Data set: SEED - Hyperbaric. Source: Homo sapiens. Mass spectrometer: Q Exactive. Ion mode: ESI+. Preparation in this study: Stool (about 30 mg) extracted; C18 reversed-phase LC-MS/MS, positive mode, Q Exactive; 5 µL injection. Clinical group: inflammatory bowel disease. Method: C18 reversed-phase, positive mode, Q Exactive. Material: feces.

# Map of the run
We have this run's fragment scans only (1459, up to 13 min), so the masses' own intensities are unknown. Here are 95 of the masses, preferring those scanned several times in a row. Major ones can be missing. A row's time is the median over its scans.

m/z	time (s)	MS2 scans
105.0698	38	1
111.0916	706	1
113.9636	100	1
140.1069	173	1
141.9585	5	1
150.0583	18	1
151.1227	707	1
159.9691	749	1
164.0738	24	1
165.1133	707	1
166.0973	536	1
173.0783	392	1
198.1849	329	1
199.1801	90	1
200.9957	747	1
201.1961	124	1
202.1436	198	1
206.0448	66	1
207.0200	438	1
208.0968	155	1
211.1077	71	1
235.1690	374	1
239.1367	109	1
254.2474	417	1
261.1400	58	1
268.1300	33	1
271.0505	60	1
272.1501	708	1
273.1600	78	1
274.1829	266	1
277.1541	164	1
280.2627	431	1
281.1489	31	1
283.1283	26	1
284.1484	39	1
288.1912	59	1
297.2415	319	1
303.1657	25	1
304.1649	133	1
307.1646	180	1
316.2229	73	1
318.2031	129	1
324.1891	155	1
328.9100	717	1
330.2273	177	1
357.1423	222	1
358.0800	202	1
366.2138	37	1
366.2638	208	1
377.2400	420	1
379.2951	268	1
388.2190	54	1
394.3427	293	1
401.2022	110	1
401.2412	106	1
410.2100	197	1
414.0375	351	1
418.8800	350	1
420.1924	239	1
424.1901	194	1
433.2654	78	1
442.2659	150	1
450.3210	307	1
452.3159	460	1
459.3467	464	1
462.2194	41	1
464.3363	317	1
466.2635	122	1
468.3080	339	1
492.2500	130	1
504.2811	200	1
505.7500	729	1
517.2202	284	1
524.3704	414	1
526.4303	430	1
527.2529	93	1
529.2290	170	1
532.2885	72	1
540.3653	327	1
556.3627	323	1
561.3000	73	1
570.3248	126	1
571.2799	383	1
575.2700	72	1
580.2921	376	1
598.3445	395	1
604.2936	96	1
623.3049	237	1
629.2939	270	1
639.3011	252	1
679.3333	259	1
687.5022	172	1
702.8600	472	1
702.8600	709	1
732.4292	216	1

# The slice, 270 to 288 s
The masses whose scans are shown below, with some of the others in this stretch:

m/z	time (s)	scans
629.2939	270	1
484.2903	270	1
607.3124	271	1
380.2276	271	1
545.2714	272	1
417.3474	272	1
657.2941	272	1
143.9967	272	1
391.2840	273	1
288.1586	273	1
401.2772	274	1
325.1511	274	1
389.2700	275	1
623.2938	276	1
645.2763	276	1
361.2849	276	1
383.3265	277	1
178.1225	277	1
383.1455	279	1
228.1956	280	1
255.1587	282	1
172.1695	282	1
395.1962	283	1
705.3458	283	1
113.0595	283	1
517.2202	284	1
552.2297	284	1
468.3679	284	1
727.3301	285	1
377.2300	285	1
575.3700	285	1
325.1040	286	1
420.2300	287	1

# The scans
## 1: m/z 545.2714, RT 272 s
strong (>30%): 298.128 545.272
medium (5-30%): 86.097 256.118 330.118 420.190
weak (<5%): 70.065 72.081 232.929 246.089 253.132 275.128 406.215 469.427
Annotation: Low-mass fragments fit 86.097 C5H12N+, 70.065 C4H8N+. No formula scored well. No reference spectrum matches.

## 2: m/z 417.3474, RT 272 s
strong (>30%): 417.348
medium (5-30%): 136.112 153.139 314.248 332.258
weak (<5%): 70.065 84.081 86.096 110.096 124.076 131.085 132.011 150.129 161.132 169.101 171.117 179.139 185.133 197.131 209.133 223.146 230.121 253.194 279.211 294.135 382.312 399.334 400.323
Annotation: Likely formula C26H44N2O2 ([M+H]+, ion C26H45N2O2+).
Annotated peaks:
  417.348 = C26H45N2O2+ precursor
  332.258 = C21H34NO2+ (C5H11N lost)
  314.248 = C21H32NO+
  209.133 = C16H17+
  185.133 = C14H17+
  171.117 = C13H15+
  169.101 = C13H13+
  161.132 = C12H17+
  153.139 = C9H17N2+
  150.129 = C10H16N+
  136.112 = C9H14N+
  131.085 = C10H11+
  124.076 = C7H10NO+
  110.096 = C7H12N+
  86.096 = C5H12N+
  84.081 = C5H10N+
  70.065 = C4H8N+

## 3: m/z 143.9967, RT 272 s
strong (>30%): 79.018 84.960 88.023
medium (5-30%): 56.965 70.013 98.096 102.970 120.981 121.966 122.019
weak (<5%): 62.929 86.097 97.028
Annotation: Low-mass fragments fit 79.018 C5H3O+. No formula scored well. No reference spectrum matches.

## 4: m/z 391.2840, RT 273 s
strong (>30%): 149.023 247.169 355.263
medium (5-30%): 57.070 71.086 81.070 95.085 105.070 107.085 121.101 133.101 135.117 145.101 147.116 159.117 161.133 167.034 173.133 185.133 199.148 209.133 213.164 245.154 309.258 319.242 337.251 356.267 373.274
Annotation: Ion formula C24H39O4+; adduct and structure open. Class: Steroids and steroid derivatives.
Annotated peaks:
  373.274 = C24H37O3+ (H2O lost)
  355.263 = C24H35O2+ (2 H2O lost)
  319.242 = C24H31+
  309.258 = C23H33+
  247.169 = C16H23O2+
  245.154 = C16H21O2+
  213.164 = C16H21+
  209.133 = C16H17+
  199.148 = C15H19+
  185.133 = C14H17+
  173.133 = C13H17+
  167.034 = C8H7O4+
  161.133 = C12H17+
  159.117 = C12H15+
  149.023 = C8H5O3+
  147.116 = C11H15+
  145.101 = C11H13+
  135.117 = C10H15+
  133.101 = C10H13+
  121.101 = C9H13+
  107.085 = C8H11+
  105.070 = C8H9+
  95.085 = C7H11+
  81.070 = C6H9+
  71.086 = C5H11+
  57.070 = C4H9+

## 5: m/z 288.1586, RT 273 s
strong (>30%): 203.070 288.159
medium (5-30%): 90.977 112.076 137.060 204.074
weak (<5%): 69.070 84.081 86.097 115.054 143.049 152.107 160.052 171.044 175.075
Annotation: Ion formula C17H22NO3+; adduct and structure open. Class: Phenols.
Annotated peaks:
  288.159 = C17H22NO3+ precursor
  203.070 = C12H11O3+ (C5H11N lost)
  175.075 = C11H11O2+
  137.060 = C8H9O2+
  112.076 = C6H10NO+

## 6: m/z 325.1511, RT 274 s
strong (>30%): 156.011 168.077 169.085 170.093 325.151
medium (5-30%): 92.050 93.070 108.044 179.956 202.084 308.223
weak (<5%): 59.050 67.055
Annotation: Ion formula probably C17H22N2NaO3+. A better scan would help confirm this.

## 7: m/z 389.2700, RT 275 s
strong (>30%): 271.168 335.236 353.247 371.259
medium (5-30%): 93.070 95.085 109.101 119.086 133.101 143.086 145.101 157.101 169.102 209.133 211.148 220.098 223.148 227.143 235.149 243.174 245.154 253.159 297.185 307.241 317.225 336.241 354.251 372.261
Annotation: Ion formula C24H37O4+; adduct and structure open. Class: Steroids and steroid derivatives.
Annotated peaks:
  371.259 = C24H35O3+ (H2O lost)
  353.247 = C24H33O2+ (2 H2O lost)
  335.236 = C24H31O+ (3 H2O lost)
  317.225 = C24H29+
  271.168 = C18H23O2+
  245.154 = C16H21O2+
  243.174 = C17H23O+
  227.143 = C16H19O+
  211.148 = C16H19+
  209.133 = C16H17+
  169.102 = C13H13+
  157.101 = C12H13+
  145.101 = C11H13+
  143.086 = C11H11+
  133.101 = C10H13+
  119.086 = C9H11+
  109.101 = C8H13+
  95.085 = C7H11+
  93.070 = C7H9+

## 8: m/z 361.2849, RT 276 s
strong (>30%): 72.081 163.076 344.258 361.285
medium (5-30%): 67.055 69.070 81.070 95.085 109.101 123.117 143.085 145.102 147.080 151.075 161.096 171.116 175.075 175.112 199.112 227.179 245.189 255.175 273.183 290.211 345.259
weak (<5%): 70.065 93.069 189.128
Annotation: Ion formula C22H37N2O2+; adduct and structure open.
Annotated peaks:
  361.285 = C22H37N2O2+ precursor
  344.258 = C22H34NO2+ (NH3 lost)
  290.211 = C18H28NO2+ (C4H9N lost)
  245.189 = C17H25O+
  227.179 = C17H23+
  189.128 = C13H17O+
  175.112 = C12H15O+
  175.075 = C11H11O2+
  171.116 = C13H15+
  163.076 = C10H11O2+
  161.096 = C11H13O+
  151.075 = C9H11O2+
  147.080 = C10H11O+
  145.102 = C11H13+
  143.085 = C11H11+
  123.117 = C9H15+
  109.101 = C8H13+
  95.085 = C7H11+
  93.069 = C7H9+
  81.070 = C6H9+
  72.081 = C4H10N+
  70.065 = C4H8N+
  69.070 = C5H9+
  67.055 = C5H7+

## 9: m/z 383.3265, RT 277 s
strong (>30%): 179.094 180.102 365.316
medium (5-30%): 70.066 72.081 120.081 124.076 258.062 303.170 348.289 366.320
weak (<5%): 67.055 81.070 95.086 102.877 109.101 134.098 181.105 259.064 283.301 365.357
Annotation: Ion formula probably C22H43N2O3+.
Annotated peaks:
  365.316 = C22H41N2O2+ (H2O lost)
  348.289 = C22H38NO2+ (H2O + NH3 lost)
  180.102 = C10H14NO2+
  179.094 = C10H13NO2+•
  124.076 = C7H10NO+
  120.081 = C8H10N+
  72.081 = C4H10N+
  70.066 = C4H8N+

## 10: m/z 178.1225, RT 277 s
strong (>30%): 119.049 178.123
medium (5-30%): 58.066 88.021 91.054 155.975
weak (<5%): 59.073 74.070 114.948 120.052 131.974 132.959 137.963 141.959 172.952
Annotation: Ion formula C11H16NO+; adduct and structure open.
Annotated peaks:
  178.123 = C11H16NO+ precursor
  119.049 = C8H7O+ (C3H9N lost)
  91.054 = C7H7+ (C4H9NO lost)
  58.066 = C3H8N+
Chance of each structure for C11H16NO [M]+:
  trimethyl(phenacyl)azanium, C[N+](C)(C)CC(=O)c1ccccc1 23%
  (3-formylphenyl)methyl-trimethylazanium, C[N+](C)(C)Cc1cccc(C=O)c1 18%
  (2-formylphenyl)methyl-trimethylazanium, C[N+](C)(C)Cc1ccccc1C=O 17%
  (4-formylphenyl)methyl-trimethylazanium, C[N+](C)(C)Cc1ccc(C=O)cc1 4%
  none of these 38%

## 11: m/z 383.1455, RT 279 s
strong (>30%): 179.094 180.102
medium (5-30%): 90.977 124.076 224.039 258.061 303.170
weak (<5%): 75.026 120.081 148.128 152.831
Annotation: Low-mass fragments fit 124.076 C7H10NO+. Candidate ion formulas, none certain: C18H27N2O3S2+ 0.29. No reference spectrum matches.

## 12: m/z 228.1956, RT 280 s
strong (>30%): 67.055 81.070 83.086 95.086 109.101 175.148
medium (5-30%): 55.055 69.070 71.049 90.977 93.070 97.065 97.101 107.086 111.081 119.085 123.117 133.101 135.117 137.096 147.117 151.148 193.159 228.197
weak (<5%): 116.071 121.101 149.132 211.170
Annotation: Ion formula C13H26NO2+; adduct and structure open. Class: Fatty Acyls.
Annotated peaks:
  228.197 = C13H26NO2+ precursor
  211.170 = C13H23O2+ (NH3 lost)
  193.159 = C13H21O+ (H2O + NH3 lost)
  175.148 = C13H19+ (2 H2O + NH3 lost)
  151.148 = C11H19+ (C2H7NO2 lost)
  149.132 = C11H17+
  147.117 = C11H15+
  135.117 = C10H15+
  133.101 = C10H13+
  123.117 = C9H15+
  121.101 = C9H13+
  119.085 = C9H11+
  116.071 = C5H10NO2+
  111.081 = C7H11O+
  109.101 = C8H13+
  107.086 = C8H11+
  97.101 = C7H13+
  97.065 = C6H9O+
  95.086 = C7H11+
  93.070 = C7H9+
  83.086 = C6H11+
  81.070 = C6H9+
  71.049 = C4H7O+
  69.070 = C5H9+
  67.055 = C5H7+
  55.055 = C4H7+

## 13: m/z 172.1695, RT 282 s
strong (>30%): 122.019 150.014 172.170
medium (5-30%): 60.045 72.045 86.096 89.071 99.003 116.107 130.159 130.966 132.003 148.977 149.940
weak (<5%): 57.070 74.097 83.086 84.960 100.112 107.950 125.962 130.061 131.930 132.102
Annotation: Likely formula C10H21NO ([M+H]+, ion C10H22NO+).

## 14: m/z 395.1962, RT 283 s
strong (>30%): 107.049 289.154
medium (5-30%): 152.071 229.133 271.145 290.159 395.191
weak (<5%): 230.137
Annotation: Likely formula C23H26N2O4 ([M+H]+, ion C23H27N2O4+).
Annotated peaks:
  289.154 = C16H21N2O3+
  271.145 = C16H19N2O2+
  229.133 = C14H17N2O+
  152.071 = C8H10NO2+
  107.049 = C7H7O+

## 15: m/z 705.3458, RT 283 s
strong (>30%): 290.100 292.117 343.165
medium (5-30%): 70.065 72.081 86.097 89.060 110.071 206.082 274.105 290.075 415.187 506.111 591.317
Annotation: Low-mass fragments fit 110.071 C5H8N3+, 89.060 C4H9O2+, 86.097 C5H12N+, 72.081 C4H10N+, 70.065 C4H8N+. Possible markers: 110.071 (histidine immonium), 86.097 (leucine or isoleucine immonium). No formula scored well. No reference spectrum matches.

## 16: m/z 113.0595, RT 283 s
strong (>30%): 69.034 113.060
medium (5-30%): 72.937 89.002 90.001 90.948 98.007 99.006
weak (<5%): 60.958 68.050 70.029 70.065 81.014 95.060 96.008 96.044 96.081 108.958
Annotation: Ion formula C6H9O2+; adduct and structure open.
Annotated peaks:
  113.060 = C6H9O2+ precursor
  69.034 = C4H5O+ (C2H4O lost)
Chance of each structure for C6H10O3 [M+H-H2O]+:
  (Hydroxyethyl)methacrylate, C=C(C)C(=O)OCCO 41%
  none of these 59%

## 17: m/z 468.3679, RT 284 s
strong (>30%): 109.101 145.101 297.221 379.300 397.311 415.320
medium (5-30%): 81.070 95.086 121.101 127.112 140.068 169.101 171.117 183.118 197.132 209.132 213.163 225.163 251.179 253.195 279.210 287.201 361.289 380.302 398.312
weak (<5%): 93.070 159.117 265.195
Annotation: Likely formula C27H46O5 ([M+NH4]+, ion C27H50NO5+).
Annotated peaks:
  415.320 = C27H43O3+ (2 H2O + NH3 lost)
  397.311 = C27H41O2+
  379.300 = C27H39O+
  253.195 = C19H25+
  251.179 = C19H23+
  225.163 = C17H21+
  213.163 = C16H21+
  209.132 = C16H17+
  197.132 = C15H17+
  183.118 = C14H15+
  171.117 = C13H15+
  169.101 = C13H13+
  159.117 = C12H15+
  145.101 = C11H13+
  127.112 = C8H15O+
  121.101 = C9H13+
  109.101 = C8H13+
  95.086 = C7H11+
  93.070 = C7H9+
  81.070 = C6H9+

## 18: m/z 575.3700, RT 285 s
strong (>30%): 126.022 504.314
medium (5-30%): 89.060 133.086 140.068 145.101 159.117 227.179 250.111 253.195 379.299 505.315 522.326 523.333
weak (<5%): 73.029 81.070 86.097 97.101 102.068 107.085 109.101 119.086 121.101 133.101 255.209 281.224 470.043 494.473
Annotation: Likely formula C29H51NO7S ([M+NH4]+, ion C29H55N2O7S+). Class: Steroids and steroid derivatives.
Annotated peaks:
  522.326 = C29H48NO5S+ (2 H2O + NH3 lost)
  504.314 = C29H46NO4S+
  253.195 = C19H25+
  250.111 = C10H20NO4S+
  227.179 = C17H23+
  159.117 = C12H15+
  145.101 = C11H13+
  126.022 = C2H8NO3S+
  107.085 = C8H11+
  81.070 = C6H9+
  73.029 = C3H5O2+
Chance of each structure for C29H51NO7S [M+NH4]+:
  CC(CCCC(C)C1CCC2C3C(O)CC4CC(O)CCC4(C)C3CC(O)C12C)C(=O)NCCS(=O)(=O)O 48%
  CC(CCCC(C)C1CCC2C3C(O)CC4CC(O)CC(O)C4(C)C3CCC12C)C(=O)NCCS(=O)(=O)O 4%
  none of these 48%

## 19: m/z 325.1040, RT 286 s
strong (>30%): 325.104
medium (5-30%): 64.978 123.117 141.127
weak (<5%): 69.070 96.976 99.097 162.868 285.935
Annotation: Low-mass fragments fit 141.127 C9H17O+, 123.117 C9H15+, 69.070 C5H9+. No formula scored well. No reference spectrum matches.

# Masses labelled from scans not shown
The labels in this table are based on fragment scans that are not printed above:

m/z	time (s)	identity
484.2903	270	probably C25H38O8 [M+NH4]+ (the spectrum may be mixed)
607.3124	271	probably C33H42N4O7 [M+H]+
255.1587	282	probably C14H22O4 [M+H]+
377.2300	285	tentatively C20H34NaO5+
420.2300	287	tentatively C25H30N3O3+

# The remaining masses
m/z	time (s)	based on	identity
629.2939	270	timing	probably [M+Na]+ of the molecule that gives 607.3124 (C33H42N4O7)
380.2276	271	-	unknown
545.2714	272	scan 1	unknown
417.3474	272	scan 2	probably C26H44N2O2 [M+H]+
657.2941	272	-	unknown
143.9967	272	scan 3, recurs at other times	unknown (perhaps background, or a peak's tail)
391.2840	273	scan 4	C24H39O4+
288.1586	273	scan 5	C17H22NO3+
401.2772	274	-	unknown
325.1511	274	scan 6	tentatively C17H22N2NaO3+
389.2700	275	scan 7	C24H37O4+
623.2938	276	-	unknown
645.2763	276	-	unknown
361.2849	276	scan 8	C22H37N2O2+
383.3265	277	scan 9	tentatively C22H43N2O3+
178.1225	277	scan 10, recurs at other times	C11H16NO+ (perhaps background, or a peak's tail)
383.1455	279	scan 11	unknown
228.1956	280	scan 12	C13H26NO2+
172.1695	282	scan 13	probably C10H21NO [M+H]+
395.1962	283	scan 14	probably C23H26N2O4 [M+H]+
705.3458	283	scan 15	unknown
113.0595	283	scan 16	C6H9O2+
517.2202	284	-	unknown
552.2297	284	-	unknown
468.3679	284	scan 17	probably C27H46O5 [M+NH4]+
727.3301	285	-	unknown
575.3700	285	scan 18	probably C29H51NO7S [M+NH4]+
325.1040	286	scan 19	unknown

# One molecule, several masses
- At 271 s, 2 masses probably come from one molecule, C33H42N4O7: 607.3124 [M+H]+ and 629.2939 [M+Na]+.